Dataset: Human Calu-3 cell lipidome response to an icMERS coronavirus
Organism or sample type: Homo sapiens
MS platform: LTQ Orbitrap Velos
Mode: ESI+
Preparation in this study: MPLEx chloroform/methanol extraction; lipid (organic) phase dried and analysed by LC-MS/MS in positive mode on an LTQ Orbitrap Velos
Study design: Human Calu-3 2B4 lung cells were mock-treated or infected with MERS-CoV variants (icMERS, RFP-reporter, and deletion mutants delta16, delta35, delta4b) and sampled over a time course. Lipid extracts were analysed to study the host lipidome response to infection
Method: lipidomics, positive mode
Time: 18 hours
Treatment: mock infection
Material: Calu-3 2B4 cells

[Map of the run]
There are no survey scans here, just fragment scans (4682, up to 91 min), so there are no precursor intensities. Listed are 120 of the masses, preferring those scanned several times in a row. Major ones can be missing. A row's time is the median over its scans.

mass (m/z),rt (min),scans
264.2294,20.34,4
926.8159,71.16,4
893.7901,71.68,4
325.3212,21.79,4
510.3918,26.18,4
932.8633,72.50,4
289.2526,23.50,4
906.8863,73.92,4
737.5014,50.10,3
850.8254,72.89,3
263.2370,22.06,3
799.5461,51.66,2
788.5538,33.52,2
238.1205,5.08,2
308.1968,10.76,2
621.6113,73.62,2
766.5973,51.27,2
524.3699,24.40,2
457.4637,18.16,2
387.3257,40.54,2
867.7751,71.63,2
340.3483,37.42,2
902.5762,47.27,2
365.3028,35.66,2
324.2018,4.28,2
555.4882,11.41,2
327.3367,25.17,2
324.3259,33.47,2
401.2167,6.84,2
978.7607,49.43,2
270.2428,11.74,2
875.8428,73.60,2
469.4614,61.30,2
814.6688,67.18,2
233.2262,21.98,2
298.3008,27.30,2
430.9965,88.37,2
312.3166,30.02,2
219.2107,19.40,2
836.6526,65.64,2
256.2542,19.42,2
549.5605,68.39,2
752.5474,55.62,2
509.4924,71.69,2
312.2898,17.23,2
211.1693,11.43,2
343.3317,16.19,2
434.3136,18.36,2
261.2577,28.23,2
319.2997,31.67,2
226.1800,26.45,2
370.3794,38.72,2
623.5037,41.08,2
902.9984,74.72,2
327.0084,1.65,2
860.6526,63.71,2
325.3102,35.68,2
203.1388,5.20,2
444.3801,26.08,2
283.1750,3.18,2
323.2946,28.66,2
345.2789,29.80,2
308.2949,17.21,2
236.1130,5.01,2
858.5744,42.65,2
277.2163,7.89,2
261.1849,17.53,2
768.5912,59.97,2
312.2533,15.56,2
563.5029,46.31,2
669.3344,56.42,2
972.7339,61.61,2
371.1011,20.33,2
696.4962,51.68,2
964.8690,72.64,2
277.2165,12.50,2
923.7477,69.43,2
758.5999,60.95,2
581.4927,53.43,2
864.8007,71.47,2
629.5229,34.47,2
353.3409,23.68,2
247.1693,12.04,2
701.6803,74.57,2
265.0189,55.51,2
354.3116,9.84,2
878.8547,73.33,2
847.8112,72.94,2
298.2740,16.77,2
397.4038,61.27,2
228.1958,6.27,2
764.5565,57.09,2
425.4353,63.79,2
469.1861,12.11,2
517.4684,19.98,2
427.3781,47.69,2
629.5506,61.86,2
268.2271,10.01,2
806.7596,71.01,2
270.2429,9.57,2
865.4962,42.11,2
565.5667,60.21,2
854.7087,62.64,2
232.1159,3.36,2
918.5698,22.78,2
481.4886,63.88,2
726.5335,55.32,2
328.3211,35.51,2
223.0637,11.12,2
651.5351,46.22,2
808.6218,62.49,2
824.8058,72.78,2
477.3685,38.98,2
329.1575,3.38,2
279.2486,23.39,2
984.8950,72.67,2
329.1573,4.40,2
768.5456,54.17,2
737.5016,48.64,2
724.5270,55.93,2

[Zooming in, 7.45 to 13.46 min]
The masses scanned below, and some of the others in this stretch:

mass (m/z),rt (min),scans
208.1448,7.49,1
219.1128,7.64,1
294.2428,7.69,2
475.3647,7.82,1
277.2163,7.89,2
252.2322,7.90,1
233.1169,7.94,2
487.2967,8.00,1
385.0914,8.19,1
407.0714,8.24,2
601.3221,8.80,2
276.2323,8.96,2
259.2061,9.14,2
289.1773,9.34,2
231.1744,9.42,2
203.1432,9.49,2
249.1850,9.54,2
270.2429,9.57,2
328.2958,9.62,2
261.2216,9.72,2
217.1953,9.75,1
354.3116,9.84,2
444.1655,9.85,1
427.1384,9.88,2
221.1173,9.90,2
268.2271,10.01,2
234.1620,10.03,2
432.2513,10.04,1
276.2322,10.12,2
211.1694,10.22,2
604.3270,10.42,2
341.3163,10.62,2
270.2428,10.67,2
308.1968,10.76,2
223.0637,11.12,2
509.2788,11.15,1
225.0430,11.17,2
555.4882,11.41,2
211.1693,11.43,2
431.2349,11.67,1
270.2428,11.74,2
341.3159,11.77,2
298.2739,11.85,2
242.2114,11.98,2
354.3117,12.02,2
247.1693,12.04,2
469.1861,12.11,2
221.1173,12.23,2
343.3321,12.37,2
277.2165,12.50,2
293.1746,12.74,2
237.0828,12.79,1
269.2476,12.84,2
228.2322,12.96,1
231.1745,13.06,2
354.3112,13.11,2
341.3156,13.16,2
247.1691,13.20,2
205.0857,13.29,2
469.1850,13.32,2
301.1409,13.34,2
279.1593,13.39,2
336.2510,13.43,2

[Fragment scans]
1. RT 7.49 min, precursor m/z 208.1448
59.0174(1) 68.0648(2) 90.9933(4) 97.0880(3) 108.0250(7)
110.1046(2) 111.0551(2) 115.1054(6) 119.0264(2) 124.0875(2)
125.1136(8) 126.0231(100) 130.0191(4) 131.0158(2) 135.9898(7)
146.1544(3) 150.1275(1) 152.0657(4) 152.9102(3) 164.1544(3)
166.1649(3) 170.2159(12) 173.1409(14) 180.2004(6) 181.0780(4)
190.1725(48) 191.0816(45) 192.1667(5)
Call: Ion formula probably C11H18N3O+. A better scan would help confirm this. Much of the strong signal is not assigned to this ion.

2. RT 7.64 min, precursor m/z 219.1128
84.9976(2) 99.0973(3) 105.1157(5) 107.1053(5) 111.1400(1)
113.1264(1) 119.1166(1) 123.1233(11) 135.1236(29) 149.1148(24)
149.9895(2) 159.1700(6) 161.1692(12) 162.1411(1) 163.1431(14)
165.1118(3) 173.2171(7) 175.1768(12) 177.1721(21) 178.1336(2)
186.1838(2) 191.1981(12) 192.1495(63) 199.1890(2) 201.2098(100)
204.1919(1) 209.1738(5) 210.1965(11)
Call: Ion formula probably C12H15N2O2+. A better scan would help confirm this. Much of the strong signal is not assigned to this ion.

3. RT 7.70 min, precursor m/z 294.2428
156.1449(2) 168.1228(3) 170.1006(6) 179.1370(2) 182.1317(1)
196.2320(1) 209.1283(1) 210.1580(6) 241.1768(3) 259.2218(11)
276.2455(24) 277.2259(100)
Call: Ion formula probably C18H32NO2+. Another ion of the same compound would help confirm this. Much of the strong signal is not assigned to this ion.

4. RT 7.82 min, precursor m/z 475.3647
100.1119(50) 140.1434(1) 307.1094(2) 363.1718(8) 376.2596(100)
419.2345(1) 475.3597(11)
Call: By mass alone: 100.1119 C6H14N+. Formula candidates: C27H47N4O3+ 0.43.

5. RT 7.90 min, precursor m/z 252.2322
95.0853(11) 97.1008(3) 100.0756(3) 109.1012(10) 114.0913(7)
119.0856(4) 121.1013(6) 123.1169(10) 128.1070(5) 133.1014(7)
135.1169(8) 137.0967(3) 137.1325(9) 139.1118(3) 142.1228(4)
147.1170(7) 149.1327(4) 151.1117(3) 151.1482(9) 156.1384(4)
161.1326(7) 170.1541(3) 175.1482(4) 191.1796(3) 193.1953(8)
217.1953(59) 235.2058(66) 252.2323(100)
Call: C16H30NO+; most likely C16H29NO as [M+H]+. No structure assigned. Class: Fatty Acyls.
Peak assignments: 95.0853 = C7H11+ (loss of C9H19NO) | 97.1008 = C7H13+ (loss of C9H17NO) | 100.0756 = C5H10NO+ (loss of C11H20) | 109.1012 = C8H13+ (loss of C8H17NO) | 114.0913 = C6H12NO+ (loss of C10H18) | 119.0856 = C9H11+ | 121.1013 = C9H13+ (loss of C7H17NO) | 123.1169 = C9H15+ (loss of C7H15NO) | 128.1070 = C7H14NO+ (loss of C9H16) | 133.1014 = C10H13+ | 135.1169 = C10H15+ (loss of C6H15NO) | 137.0967 = C9H13O+ (loss of C7H17N) | 137.1325 = C10H17+ (loss of C6H13NO) | 142.1228 = C8H16NO+ (loss of C8H14) | 149.1327 = C11H17+ (loss of C5H13NO) | 151.1117 = C10H15O+ (loss of C6H15N) | 151.1482 = C11H19+ (loss of C5H11NO) | 156.1384 = C9H18NO+ (loss of C7H12) | 170.1541 = C10H20NO+ (loss of C6H10) | 175.1482 = C13H19+ | 191.1796 = C14H23+ (loss of C2H7NO) | 193.1953 = C14H25+ (loss of C2H5NO) | 217.1953 = C16H25+ (loss of H2O + NH3) | 235.2058 = C16H27O+ (loss of NH3) | 252.2323 = C16H30NO+ precursor

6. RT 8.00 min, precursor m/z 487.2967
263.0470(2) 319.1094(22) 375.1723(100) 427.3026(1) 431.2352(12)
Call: Tentatively CC(C)(C)c1cc2c(c(C(C)(C)C)c1)OP(=O)(O)Oc1c(cc(C(C)(C)C)cc1C(C)(C)C)C2 (C29H43O4P, [M+H]+). Class: Organic phosphoric acids and derivatives.
Peak assignments: 319.1094 = C17H20O4P+ (loss of C12H24) | 375.1723 = C21H28O4P+ (loss of C8H16) | 431.2352 = C25H36O4P+ (loss of C4H8)
Chance of each structure for C29H43O4P [M+H]+: CC(C)(C)c1cc2c(c(C(C)(C)C)c1)OP(=O)(O)Oc1c(cc(C(C)(C)C)cc1C(C)(C)C)C2: 0.54 | CC(C)(C)c1ccc2c(C(C)(C)C)c1Cc1c(C(C)(C)C)ccc(c1C(C)(C)C)OP(=O)(O)O2: 0.04 | COP1(=O)Oc2c(cc(C(C)(C)C)cc2C(C)(C)C)-c2cc(C(C)(C)C)cc(C(C)(C)C)c2O1: 0.04 | CC(C)(C)c1cc2c(c(C(C)(C)C)c1)Cc1c(cc(C(C)(C)C)cc1C(C)(C)C)OP(=O)(O)O2: 0.04 | something else: 0.34

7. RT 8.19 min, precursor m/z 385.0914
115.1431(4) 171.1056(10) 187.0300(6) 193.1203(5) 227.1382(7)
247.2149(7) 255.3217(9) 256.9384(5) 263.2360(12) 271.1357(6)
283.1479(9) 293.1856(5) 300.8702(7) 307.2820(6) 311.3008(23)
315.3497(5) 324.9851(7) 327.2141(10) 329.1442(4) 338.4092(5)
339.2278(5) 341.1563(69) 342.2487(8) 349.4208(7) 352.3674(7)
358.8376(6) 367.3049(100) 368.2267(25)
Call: Ion formula probably C20H17O8+. A better scan would help confirm this.

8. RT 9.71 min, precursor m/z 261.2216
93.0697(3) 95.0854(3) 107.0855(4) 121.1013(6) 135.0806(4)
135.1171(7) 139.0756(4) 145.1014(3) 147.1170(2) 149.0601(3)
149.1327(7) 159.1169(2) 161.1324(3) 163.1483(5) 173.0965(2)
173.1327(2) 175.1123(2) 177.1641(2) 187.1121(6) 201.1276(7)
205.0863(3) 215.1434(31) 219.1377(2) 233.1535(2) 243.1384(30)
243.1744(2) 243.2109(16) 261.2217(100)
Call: Composition C18H29O+; not identified further.

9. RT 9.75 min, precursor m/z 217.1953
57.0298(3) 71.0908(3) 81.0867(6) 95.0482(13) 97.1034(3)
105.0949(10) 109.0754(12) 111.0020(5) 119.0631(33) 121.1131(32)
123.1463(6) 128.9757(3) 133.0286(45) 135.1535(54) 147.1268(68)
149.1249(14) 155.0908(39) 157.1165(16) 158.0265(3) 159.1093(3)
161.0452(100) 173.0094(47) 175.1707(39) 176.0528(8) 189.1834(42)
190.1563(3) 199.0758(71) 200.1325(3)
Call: Composition C16H25+; not identified further. A better scan would help confirm this. Much of the strong signal is not assigned to this ion.

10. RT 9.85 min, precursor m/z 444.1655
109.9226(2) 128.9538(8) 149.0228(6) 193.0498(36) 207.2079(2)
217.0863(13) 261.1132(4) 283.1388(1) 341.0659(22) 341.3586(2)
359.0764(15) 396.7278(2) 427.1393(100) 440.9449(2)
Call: C23H26NO8+; most likely C23H22O8 as [M+NH4]+. No structure assigned.
Peak assignments: 149.0228 = C8H5O3+ | 193.0498 = C10H9O4+ | 217.0863 = C13H13O3+ | 261.1132 = C15H17O4+ (loss of C8H9NO4) | 341.0659 = C18H13O7+ (loss of C5H13NO) | 359.0764 = C18H15O8+ (loss of C5H11N) | 427.1393 = C23H23O8+ (loss of NH3)
Chance of each structure for C23H22O8 [M+NH4]+: O=C1OCCCCCOC(=O)c2ccc(cc2)C(=O)OCCOC(=O)c2ccc1cc2 (in silico): 0.10 | CC1(C)COC(=O)c2ccc(cc2)C(=O)OCCOC(=O)c2ccc(cc2)C(=O)OC1 (in silico): 0.07 | something else: 0.83

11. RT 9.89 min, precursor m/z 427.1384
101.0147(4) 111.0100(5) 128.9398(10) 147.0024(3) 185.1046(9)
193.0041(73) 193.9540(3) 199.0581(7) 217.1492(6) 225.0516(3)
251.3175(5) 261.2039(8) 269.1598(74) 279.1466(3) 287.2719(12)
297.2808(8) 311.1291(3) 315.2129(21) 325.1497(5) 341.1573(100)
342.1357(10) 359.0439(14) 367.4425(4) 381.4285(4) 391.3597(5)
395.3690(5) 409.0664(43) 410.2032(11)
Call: Comes out with scan 10, and together they fit one molecule, C23H22O8, as [M+NH4]+ there and [M+H]+ here. The ion is then C23H23O8+.

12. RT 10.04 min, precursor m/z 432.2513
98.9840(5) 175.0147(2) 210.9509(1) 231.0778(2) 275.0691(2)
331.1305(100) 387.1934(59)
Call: Precursor loses C2H7N to 387.1934. Formula candidates: C21H39NO6P+ 0.57. The first would be C21H38NO6P as [M+H]+. If C21H39NO6P+: fragment formulas: 387.1934 C19H32O6P+, 331.1305 C15H24O6P+, 98.9840 H4O4P+.

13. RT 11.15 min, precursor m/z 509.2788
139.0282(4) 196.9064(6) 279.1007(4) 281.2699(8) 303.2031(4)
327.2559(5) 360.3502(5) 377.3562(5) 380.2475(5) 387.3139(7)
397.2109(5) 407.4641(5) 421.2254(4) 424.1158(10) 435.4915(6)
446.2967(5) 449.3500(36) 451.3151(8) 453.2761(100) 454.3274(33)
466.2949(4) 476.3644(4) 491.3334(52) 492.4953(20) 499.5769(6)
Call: Composition C29H43NaO4P+; not identified further. Another ion of the same compound would help confirm this.

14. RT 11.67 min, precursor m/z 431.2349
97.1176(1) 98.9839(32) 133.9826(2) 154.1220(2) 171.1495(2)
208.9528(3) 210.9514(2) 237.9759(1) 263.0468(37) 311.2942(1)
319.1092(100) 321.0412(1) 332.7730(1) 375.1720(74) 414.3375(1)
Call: Precursor loses C4H8 to 375.1720. Formula candidates: C26H36ClO3+ 0.08.

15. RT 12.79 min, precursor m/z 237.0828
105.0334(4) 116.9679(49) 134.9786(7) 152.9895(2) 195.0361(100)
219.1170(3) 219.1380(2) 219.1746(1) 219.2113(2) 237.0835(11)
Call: Likely inorganic or metal-containing ion.

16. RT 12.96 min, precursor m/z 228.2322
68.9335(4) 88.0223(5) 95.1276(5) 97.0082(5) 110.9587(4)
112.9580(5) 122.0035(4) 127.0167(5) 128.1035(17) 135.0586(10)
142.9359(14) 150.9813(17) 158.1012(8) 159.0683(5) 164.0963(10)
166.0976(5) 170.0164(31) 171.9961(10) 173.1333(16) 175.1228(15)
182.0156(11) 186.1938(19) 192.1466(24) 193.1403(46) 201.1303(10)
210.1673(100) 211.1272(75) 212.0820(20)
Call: Unknown.

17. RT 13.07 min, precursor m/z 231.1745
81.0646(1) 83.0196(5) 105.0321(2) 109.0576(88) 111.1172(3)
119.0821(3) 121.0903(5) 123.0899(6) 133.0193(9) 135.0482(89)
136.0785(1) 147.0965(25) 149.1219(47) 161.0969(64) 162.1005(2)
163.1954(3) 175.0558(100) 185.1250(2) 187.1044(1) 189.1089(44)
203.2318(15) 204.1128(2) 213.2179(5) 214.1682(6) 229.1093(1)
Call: Composition C16H23O+; not identified further. A better scan would help confirm this. Much of the strong signal is not assigned to this ion.

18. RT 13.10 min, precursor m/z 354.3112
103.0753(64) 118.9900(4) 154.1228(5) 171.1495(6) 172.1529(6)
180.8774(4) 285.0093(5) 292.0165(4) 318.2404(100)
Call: By mass alone: 171.1495 C9H19N2O+, 103.0753 C5H11O2+.

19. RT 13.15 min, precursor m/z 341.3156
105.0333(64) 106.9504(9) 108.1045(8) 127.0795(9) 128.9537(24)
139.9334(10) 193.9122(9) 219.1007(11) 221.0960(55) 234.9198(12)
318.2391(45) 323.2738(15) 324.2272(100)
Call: Ion formula probably C20H41N2O2+. A better scan would help confirm this.

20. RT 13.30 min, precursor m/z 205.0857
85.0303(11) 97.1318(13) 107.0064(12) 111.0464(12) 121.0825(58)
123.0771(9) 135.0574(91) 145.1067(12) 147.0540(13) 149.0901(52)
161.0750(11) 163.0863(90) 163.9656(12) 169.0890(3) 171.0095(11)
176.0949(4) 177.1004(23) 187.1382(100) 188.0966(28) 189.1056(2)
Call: Composition C12H13O3+; not identified further. A better scan would help confirm this. Much of the strong signal is not assigned to this ion.

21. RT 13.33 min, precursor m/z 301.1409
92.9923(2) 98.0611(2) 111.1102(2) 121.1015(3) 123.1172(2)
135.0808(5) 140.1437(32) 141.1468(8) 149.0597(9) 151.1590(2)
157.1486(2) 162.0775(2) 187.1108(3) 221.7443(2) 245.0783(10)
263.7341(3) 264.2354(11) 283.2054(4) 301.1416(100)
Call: Ion formula probably C16H22NaO4+.

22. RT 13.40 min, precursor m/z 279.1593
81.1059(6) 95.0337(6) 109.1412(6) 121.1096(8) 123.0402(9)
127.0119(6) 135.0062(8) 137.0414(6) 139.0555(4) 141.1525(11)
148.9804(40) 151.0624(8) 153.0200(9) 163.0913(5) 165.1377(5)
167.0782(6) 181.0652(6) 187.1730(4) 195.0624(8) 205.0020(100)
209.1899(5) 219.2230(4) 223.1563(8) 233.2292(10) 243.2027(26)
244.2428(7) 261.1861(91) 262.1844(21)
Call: Composition C16H23O4+; not identified further. A better scan would help confirm this. Much of the strong signal is not assigned to this ion.

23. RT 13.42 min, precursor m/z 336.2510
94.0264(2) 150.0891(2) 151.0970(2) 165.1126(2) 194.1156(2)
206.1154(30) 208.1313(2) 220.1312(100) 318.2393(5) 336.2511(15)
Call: Ion formula probably C18H35NNaO3+. Another ion of the same compound would help confirm this.
Peak assignments: 206.1154 = C10H17NNaO2+ (loss of C8H18O) | 220.1312 = C11H19NNaO2+ (loss of C7H16O) | 336.2511 = C18H35NNaO3+ precursor

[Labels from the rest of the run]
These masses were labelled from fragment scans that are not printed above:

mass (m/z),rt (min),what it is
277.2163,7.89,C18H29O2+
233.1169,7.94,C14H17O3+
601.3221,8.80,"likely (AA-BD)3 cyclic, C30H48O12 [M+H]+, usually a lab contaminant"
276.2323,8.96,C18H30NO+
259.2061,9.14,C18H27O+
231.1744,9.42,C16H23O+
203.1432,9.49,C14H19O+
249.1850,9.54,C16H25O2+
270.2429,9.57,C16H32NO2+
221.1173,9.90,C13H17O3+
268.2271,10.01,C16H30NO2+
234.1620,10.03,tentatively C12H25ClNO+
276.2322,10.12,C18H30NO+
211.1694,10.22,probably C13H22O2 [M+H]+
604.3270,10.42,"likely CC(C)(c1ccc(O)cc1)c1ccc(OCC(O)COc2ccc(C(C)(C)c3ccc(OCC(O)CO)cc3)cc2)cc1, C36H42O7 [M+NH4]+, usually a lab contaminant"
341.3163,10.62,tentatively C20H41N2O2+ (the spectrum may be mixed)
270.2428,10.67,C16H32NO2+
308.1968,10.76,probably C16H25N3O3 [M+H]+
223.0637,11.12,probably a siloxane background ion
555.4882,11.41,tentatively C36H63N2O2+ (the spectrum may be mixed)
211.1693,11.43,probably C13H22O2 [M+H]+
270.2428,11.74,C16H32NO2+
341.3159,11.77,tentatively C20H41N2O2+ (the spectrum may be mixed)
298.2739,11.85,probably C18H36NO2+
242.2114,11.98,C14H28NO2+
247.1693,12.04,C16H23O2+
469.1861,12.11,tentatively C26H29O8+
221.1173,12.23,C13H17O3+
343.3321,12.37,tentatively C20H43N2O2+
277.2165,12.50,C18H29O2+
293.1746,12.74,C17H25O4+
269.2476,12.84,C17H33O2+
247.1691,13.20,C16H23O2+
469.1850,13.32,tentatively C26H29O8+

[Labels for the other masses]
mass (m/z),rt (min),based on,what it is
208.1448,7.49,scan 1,tentatively C11H18N3O+ (the spectrum may be mixed)
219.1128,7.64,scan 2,tentatively C12H15N2O2+ (the spectrum may be mixed)
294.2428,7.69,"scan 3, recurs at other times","tentatively C18H32NO2+ (the spectrum may be mixed) (perhaps background, or a peak's tail)"
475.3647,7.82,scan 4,unassigned
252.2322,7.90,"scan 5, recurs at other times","probably C16H29NO [M+H]+ (perhaps background, or a peak's tail)"
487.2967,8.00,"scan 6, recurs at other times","tentatively CC(C)(C)c1cc2c(c(C(C)(C)C)c1)OP(=O)(O)Oc1c(cc(C(C)(C)C)cc1C(C)(C)C)C2, C29H43O4P [M+H]+, usually a lab contaminant (perhaps background, or a peak's tail)"
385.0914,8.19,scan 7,tentatively C20H17O8+
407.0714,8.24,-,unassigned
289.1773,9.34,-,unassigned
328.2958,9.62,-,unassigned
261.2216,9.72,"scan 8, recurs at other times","probably C18H29O+ (perhaps background, or a peak's tail)"
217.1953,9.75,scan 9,probably C16H25+ (the spectrum may be mixed)
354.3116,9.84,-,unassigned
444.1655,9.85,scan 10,probably C23H22O8 [M+NH4]+
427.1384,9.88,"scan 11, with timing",probably [M+H]+ of the molecule that gives 444.1655 (C23H22O8)
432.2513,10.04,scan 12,unassigned
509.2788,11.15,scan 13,probably C29H43NaO4P+
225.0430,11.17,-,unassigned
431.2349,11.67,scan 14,unassigned
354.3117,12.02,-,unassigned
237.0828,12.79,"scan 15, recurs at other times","probably an inorganic or metal-containing ion (perhaps background, or a peak's tail)"
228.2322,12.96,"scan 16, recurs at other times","unassigned (perhaps background, or a peak's tail)"
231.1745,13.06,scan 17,probably C16H23O+ (the spectrum may be mixed)
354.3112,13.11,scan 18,unassigned
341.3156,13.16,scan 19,tentatively C20H41N2O2+
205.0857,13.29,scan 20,probably C12H13O3+ (the spectrum may be mixed)
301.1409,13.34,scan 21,tentatively C16H22NaO4+
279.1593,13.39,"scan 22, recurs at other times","probably C16H23O4+ (the spectrum may be mixed) (perhaps background, or a peak's tail)"
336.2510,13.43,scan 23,tentatively C18H35NNaO3+

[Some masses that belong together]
- At 9.85 min, 2 masses probably come from one molecule, C23H22O8: 444.1655 [M+NH4]+ and 427.1384 [M+H]+.